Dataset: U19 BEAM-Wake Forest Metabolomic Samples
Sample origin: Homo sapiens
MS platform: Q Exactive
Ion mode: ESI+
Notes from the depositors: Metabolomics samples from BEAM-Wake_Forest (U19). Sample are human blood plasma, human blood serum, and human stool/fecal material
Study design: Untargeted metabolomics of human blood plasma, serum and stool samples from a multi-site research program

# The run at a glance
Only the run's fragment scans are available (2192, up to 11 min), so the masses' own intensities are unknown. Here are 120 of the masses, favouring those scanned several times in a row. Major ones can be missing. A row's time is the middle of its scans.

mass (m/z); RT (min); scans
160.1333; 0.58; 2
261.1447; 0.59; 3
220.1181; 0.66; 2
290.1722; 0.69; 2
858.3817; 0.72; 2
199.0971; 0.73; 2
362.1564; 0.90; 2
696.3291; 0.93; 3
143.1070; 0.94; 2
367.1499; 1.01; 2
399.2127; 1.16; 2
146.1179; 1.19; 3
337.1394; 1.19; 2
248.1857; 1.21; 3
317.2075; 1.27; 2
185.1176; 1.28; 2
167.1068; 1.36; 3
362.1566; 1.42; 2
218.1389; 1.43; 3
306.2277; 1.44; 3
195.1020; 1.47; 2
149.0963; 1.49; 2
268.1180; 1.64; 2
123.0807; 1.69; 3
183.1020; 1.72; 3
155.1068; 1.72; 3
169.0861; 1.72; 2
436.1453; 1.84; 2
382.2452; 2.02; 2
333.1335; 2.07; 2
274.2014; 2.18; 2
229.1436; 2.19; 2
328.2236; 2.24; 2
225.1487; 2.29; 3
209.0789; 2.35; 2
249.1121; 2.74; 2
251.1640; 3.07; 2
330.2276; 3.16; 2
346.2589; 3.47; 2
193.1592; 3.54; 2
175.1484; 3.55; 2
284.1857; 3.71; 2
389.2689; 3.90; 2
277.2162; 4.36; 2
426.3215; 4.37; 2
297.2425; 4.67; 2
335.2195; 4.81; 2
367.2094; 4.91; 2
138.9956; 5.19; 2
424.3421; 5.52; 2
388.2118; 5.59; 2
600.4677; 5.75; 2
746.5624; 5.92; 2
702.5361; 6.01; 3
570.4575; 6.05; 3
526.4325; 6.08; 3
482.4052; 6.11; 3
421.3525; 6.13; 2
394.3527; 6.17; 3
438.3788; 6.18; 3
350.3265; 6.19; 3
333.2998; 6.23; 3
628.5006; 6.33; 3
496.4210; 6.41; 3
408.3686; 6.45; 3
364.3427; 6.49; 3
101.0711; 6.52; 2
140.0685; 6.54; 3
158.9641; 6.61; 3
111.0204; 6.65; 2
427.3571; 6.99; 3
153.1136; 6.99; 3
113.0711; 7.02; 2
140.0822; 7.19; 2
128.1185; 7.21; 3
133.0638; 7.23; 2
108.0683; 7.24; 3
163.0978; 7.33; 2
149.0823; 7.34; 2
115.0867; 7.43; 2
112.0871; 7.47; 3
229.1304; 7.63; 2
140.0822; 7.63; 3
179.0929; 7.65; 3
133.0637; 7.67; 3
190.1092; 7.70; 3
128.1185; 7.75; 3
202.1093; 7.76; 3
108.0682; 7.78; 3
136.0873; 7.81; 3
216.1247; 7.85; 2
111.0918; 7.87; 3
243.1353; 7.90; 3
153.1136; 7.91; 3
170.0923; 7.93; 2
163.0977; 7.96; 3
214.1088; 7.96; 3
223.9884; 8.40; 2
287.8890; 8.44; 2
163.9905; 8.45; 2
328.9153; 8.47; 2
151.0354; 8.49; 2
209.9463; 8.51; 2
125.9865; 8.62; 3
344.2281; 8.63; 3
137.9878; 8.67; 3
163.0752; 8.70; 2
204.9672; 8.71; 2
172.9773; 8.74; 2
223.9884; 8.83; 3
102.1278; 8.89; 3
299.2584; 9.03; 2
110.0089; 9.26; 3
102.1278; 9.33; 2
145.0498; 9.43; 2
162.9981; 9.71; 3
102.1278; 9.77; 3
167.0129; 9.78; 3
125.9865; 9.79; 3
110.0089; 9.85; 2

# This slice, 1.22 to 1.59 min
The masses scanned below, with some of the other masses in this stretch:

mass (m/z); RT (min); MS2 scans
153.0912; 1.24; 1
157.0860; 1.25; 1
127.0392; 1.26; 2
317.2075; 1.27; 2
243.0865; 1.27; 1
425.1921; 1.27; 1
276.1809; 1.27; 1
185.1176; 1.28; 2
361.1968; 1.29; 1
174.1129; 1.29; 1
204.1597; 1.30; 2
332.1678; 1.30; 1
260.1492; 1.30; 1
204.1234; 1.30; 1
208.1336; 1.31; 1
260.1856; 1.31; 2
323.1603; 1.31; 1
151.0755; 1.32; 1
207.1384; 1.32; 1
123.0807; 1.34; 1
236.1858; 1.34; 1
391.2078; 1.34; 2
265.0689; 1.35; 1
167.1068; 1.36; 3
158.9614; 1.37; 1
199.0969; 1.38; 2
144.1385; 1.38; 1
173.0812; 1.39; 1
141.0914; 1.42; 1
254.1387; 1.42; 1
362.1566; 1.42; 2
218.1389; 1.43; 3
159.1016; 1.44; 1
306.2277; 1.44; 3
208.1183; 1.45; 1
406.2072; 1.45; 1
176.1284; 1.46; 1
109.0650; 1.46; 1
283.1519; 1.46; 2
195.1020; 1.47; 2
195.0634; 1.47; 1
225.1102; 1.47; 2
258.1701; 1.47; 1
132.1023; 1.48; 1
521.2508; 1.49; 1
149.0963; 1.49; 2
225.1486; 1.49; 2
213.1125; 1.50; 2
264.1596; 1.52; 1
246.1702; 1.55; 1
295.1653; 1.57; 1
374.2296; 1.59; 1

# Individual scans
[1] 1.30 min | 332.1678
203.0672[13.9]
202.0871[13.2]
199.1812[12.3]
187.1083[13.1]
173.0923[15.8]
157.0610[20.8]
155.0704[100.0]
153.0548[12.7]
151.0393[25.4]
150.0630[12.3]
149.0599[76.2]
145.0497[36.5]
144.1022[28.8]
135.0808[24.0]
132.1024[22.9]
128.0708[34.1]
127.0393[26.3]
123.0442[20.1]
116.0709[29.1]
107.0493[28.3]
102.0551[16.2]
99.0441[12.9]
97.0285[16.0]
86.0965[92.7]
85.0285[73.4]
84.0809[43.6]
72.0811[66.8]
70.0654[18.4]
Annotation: Low-mass fragments fit 128.0708 C6H10NO2+, 86.0965 C5H12N+, 85.0285 C4H5O2+, 84.0809 C5H10N+, 72.0811 C4H10N+. Often a marker: 86.0965 (leucine or isoleucine immonium), 84.0809 (lysine or pipecolate immonium); isomers are possible. Ranked ion formulas (unconfirmed): C13H27NNaO7+, score 0.08. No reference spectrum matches.

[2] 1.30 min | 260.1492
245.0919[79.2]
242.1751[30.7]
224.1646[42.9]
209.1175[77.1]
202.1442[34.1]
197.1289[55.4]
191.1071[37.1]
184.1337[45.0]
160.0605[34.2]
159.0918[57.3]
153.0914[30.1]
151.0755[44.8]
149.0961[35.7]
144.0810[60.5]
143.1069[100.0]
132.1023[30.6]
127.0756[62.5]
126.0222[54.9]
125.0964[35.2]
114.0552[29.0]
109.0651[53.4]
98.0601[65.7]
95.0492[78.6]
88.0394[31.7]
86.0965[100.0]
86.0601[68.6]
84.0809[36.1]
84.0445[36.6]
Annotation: Tentative composition C12H22NO5+. Estimated probability 0.59.

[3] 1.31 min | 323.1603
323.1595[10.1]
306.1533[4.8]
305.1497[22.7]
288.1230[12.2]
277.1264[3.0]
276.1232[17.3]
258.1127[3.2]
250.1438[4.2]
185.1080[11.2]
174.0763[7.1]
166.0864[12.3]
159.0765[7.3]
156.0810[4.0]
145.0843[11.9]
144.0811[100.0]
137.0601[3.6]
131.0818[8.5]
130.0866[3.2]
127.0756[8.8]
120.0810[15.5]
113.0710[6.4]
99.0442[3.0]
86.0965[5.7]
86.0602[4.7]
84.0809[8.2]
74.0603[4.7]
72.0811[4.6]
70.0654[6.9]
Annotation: Likely formula C16H22N2O5 ([M+H]+, ion C16H23N2O5+). Estimated probability 0.97.

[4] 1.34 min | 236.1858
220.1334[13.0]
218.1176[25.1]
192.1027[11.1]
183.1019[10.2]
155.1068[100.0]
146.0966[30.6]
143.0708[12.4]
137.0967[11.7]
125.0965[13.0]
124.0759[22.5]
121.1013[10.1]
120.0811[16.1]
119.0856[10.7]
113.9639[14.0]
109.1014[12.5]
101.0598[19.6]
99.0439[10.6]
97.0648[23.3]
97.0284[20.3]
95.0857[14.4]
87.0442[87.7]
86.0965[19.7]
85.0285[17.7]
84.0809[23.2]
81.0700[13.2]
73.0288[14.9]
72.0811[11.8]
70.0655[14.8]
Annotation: Tentative composition C11H26NO4+. Estimated probability 0.63.

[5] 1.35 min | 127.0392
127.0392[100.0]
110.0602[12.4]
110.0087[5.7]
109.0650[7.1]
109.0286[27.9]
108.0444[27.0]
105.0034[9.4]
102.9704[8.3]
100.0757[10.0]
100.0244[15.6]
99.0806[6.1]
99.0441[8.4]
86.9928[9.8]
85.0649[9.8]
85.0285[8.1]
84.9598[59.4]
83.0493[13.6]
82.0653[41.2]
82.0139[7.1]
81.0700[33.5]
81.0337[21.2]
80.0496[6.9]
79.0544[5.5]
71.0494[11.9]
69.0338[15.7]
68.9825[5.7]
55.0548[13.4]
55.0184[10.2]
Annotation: Neutral losses: H2O to 109.0286, CO to 99.0441, CO2 to 83.0493, CH2O2 to 81.0337. Tentative composition C6H7O3+. A better scan would help confirm this.

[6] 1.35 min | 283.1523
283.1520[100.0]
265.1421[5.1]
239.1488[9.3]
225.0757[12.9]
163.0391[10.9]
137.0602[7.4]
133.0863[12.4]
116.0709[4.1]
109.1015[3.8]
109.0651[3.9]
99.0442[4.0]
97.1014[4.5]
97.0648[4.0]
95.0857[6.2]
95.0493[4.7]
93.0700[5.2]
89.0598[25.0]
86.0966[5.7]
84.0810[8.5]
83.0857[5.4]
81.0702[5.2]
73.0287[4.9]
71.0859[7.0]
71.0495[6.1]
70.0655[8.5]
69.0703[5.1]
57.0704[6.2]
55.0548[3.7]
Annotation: Neutral losses: H2O to 265.1421. Low-mass fragments fit 133.0863 C6H13O3+, 89.0598 C4H9O2+, 84.0810 C5H10N+, 71.0859 C5H11+, 70.0655 C4H8N+. Often a marker: 133.0863 (polyethylene glycol unit), 89.0598 (polyethylene glycol unit), 84.0810 (lysine or pipecolate immonium); isomers are possible. Formula: undetermined. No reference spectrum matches.

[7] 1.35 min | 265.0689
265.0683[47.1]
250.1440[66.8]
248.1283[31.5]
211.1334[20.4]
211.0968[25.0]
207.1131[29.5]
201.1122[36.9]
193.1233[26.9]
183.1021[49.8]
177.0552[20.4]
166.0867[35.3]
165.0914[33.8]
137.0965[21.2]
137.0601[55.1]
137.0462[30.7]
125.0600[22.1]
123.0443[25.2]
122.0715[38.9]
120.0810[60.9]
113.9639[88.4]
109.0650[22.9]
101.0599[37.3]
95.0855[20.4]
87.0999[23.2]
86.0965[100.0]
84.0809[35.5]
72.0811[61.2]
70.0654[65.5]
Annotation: Low-mass fragments fit 137.0601 C8H9O2+, 122.0715 C6H8N3+, 86.0965 C5H12N+, 72.0811 C4H10N+, 70.0654 C4H8N+. Often a marker: 86.0965 (leucine or isoleucine immonium), 70.0654 (proline immonium); isomers are possible. Formula: undetermined. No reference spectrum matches.

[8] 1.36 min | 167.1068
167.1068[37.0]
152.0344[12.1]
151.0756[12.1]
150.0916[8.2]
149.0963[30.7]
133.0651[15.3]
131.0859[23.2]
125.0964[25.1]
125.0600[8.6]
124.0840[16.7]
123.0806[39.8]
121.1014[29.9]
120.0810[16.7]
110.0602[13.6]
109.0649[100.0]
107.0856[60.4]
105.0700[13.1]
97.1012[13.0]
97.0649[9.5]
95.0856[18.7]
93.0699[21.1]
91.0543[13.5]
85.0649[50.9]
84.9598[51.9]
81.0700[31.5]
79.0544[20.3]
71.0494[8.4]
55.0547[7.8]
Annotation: Neutral losses: H2O to 149.0963, C2H2O to 125.0964, CH2O2 to 121.1014, C2H4O2 to 107.0856. Low-mass fragments fit 123.0806 C8H11O+, 109.0649 C7H9O+, 107.0856 C8H11+, 85.0649 C5H9O+, 81.0700 C6H9+. Formula: undetermined. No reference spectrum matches.

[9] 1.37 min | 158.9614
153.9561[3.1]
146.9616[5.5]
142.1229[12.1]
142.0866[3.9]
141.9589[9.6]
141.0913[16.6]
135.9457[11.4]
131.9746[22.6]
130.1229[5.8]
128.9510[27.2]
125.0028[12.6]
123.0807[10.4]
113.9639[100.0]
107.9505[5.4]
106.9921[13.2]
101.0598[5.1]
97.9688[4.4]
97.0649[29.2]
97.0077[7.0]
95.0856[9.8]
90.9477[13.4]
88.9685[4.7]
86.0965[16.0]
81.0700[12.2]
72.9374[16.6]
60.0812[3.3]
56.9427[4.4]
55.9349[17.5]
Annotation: Reads as salt cluster ion. Estimated probability 0.80.

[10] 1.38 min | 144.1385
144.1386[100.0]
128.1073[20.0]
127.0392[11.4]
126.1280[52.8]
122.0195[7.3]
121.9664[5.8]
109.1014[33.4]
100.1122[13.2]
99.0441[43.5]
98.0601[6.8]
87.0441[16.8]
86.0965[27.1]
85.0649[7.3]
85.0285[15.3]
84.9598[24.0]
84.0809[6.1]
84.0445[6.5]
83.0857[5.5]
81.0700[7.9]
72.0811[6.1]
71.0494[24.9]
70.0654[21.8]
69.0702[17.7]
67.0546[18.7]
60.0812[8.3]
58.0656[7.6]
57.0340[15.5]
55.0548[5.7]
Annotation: Neutral losses: H2O to 126.1280, H2O + NH3 to 109.1014, C3H9N to 85.0649. Likely formula C8H17NO ([M+H]+, ion C8H18NO+). Estimated probability 0.79.

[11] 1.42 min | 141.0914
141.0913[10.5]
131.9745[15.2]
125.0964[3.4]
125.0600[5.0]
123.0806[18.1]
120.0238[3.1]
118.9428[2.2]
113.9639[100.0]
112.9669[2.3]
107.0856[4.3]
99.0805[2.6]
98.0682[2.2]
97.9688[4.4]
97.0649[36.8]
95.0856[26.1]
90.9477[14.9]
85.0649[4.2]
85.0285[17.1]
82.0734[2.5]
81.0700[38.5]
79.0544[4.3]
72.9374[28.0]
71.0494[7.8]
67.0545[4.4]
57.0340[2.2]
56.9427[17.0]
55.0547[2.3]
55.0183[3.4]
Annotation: Neutral losses: H2O to 123.0806, CH2O2 to 95.0856, C4H8 to 85.0285, C2H4O2 to 81.0700. Composition C8H13O2+; not identified further. Much of the strong signal is not assigned to this ion.

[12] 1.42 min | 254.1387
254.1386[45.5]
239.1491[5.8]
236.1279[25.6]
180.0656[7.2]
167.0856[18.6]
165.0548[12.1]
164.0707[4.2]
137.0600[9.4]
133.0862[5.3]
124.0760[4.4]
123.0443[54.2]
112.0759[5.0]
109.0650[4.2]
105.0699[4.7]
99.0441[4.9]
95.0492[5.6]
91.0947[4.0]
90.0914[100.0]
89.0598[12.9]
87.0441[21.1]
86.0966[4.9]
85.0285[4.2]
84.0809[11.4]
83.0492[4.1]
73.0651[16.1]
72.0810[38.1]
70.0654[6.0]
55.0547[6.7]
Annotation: Composition C13H20NO4+; not identified further. Estimated probability 1.00. Likely class: Phenols.

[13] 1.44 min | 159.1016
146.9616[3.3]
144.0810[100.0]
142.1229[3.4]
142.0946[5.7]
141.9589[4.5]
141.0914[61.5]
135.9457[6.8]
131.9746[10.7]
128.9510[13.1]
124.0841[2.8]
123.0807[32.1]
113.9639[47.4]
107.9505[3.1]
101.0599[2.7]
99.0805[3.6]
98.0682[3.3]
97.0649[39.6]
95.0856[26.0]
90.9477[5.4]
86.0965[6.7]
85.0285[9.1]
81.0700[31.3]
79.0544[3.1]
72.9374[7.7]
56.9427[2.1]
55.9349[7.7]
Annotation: Neutral losses: H2O to 141.0914, 2 H2O to 123.0807, CH2O2 + H2O to 95.0856. Likely formula C8H14O3 ([M+H]+, ion C8H15O3+). Estimated probability 0.93.

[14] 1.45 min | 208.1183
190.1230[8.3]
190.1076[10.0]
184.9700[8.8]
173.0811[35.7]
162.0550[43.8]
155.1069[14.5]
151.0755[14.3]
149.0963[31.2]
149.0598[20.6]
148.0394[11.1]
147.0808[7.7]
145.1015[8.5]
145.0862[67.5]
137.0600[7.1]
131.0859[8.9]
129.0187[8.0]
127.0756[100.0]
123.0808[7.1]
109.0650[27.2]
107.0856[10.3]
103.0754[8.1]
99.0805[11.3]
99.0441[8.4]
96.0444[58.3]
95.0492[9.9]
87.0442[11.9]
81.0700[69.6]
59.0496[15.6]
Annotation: Composition C8H18NO5+; not identified further. Estimated probability 0.97.

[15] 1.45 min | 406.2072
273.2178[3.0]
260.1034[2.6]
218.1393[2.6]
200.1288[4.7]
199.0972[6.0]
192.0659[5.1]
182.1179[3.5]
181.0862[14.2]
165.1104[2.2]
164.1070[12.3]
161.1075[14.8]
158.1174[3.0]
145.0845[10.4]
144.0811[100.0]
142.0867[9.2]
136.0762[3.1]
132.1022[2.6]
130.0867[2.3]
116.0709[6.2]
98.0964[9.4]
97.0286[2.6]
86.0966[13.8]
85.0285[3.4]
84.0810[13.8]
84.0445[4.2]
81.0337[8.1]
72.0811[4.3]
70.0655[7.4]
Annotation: Tentative composition C18H32NO9+. The call may need more than this one scan. Estimated probability 0.63.

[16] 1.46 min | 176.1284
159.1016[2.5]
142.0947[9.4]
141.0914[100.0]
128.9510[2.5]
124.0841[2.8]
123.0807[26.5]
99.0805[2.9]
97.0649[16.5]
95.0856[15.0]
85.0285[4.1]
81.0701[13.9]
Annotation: Elutes with scan 13, and the two masses fit one molecule, C8H14O3, as [M+H]+ there and [M+NH4]+ here. So this ion is probably C8H18NO3+.

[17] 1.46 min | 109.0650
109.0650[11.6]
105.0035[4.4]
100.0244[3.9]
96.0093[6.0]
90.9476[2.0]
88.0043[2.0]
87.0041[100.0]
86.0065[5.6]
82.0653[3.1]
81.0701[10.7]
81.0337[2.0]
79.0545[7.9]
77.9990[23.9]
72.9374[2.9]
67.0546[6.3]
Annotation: Neutral losses: CO to 81.0701. Composition C7H9O+; not identified further. Another ion of the same compound would help confirm this. Much of the strong signal is not assigned to this ion.

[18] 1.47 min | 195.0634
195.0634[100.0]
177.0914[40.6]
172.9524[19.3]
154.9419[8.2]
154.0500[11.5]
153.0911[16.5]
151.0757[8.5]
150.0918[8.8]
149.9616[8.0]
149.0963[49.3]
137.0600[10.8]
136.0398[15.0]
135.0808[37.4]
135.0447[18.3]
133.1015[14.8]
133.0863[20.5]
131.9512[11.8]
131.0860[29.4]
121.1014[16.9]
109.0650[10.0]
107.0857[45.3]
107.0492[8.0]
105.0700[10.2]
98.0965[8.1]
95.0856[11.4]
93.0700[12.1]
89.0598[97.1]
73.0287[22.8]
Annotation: Low-mass fragments fit 154.0500 C7H8NO3+, 107.0857 C8H11+, 93.0700 C7H9+, 89.0598 C4H9O2+, 73.0287 C3H5O2+. Often a marker: 89.0598 (polyethylene glycol unit); isomers are possible. Formula: undetermined. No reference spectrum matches.

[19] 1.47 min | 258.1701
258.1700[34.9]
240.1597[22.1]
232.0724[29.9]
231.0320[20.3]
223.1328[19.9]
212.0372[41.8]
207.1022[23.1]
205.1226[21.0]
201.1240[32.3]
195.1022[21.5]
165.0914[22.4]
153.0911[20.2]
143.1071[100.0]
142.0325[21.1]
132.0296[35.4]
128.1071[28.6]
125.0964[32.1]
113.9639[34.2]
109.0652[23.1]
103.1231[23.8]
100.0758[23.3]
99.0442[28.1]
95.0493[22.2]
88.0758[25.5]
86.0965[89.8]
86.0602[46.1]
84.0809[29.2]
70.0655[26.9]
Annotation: Composition C13H24NO4+; not identified further. Estimated probability 0.97.

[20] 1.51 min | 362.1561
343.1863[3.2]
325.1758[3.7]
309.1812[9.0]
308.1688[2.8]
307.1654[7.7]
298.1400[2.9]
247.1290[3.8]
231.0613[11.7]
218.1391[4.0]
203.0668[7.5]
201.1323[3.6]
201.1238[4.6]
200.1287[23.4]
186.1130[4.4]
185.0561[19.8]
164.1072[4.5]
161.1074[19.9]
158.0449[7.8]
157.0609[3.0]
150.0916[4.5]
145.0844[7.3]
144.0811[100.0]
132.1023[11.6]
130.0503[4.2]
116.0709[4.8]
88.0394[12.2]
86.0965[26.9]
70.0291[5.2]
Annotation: Likely formula C14H23N3O8 ([M+H]+, ion C14H24N3O8+). Estimated probability 0.95.
Ranked candidates for C14H23N3O8 [M+H]+: Asp-Asp-Ile, CCC(C)C(NC(=O)C(CC(=O)O)NC(=O)C(N)CC(=O)O)C(=O)O, p=0.11 | Asp-Asp-Leu, CC(C)CC(NC(=O)C(CC(=O)O)NC(=O)C(N)CC(=O)O)C(=O)O, p=0.10 | other, p=0.79

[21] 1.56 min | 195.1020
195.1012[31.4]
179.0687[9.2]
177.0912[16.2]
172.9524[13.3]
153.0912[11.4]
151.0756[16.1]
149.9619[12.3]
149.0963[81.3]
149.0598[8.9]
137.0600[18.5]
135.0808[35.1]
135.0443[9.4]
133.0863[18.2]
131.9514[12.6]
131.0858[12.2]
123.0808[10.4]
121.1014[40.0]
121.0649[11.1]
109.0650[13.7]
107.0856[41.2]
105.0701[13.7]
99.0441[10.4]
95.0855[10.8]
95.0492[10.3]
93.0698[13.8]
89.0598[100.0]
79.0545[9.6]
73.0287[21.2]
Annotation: Composition C11H15O3+; not identified further. Estimated probability 1.00.

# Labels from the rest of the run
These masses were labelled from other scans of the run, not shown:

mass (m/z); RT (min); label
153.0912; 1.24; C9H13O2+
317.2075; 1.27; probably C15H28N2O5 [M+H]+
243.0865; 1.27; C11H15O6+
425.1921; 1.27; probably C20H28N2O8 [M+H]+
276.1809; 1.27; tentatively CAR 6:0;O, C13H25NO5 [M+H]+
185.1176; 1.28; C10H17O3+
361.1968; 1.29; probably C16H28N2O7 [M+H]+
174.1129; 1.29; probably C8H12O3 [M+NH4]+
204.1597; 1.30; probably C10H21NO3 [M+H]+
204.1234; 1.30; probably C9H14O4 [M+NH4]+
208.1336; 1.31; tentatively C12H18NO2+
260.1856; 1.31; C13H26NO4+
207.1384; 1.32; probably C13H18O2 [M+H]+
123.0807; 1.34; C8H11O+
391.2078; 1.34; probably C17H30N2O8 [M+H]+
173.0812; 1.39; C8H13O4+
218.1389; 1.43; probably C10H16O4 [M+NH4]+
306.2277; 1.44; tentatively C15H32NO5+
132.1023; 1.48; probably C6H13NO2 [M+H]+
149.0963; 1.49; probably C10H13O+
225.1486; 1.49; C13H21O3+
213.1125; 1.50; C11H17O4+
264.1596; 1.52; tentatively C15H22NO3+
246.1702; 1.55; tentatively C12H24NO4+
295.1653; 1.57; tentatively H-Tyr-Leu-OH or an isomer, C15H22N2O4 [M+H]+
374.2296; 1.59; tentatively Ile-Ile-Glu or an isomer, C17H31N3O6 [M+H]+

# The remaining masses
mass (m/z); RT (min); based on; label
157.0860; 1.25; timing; probably [M+H]+ of the molecule that gives 174.1129 (C8H12O3)
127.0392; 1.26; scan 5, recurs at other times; tentatively C6H7O3+ (perhaps background, or a peak's tail)
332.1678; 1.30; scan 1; not assigned
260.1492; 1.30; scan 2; tentatively C12H22NO5+
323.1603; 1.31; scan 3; probably C16H22N2O5 [M+H]+
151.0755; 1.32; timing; probably [M+H-2H2O]+ of the molecule that gives 204.1234 (C9H14O4)
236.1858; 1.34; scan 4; tentatively C11H26NO4+
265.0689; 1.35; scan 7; not assigned
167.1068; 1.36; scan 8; not assigned
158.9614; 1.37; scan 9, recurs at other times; probably a salt cluster ion (perhaps background, or a peak's tail)
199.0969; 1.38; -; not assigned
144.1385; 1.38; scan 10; probably C8H17NO [M+H]+
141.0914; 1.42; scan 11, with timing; probably [M+H-H2O]+ of the molecule that gives 159.1016 (C8H14O3)
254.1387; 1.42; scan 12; C13H20NO4+
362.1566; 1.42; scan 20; probably C14H23N3O8 [M+H]+
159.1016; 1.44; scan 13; probably C8H14O3 [M+H]+
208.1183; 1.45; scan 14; C8H18NO5+
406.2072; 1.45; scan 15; tentatively C18H32NO9+
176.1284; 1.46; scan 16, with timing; probably [M+NH4]+ of the molecule that gives 159.1016 (C8H14O3)
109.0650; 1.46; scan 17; probably C7H9O+ (the spectrum may be mixed)
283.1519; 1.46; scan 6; not assigned
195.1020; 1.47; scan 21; C11H15O3+
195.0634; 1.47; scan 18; not assigned
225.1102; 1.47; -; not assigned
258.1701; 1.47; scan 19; C13H24NO4+
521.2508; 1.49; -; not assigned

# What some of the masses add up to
- At 1.29 min, 2 masses probably come from one molecule, C8H12O3: 174.1129 [M+NH4]+ and 157.0860 [M+H]+.
- At 1.30 min, 2 masses probably come from one molecule, C9H14O4: 204.1234 [M+NH4]+ and 151.0755 [M+H-2H2O]+.
- At 1.44 min, 3 masses probably come from one molecule, C8H14O3: 159.1016 [M+H]+, 176.1284 [M+NH4]+ and 141.0914 [M+H-H2O]+.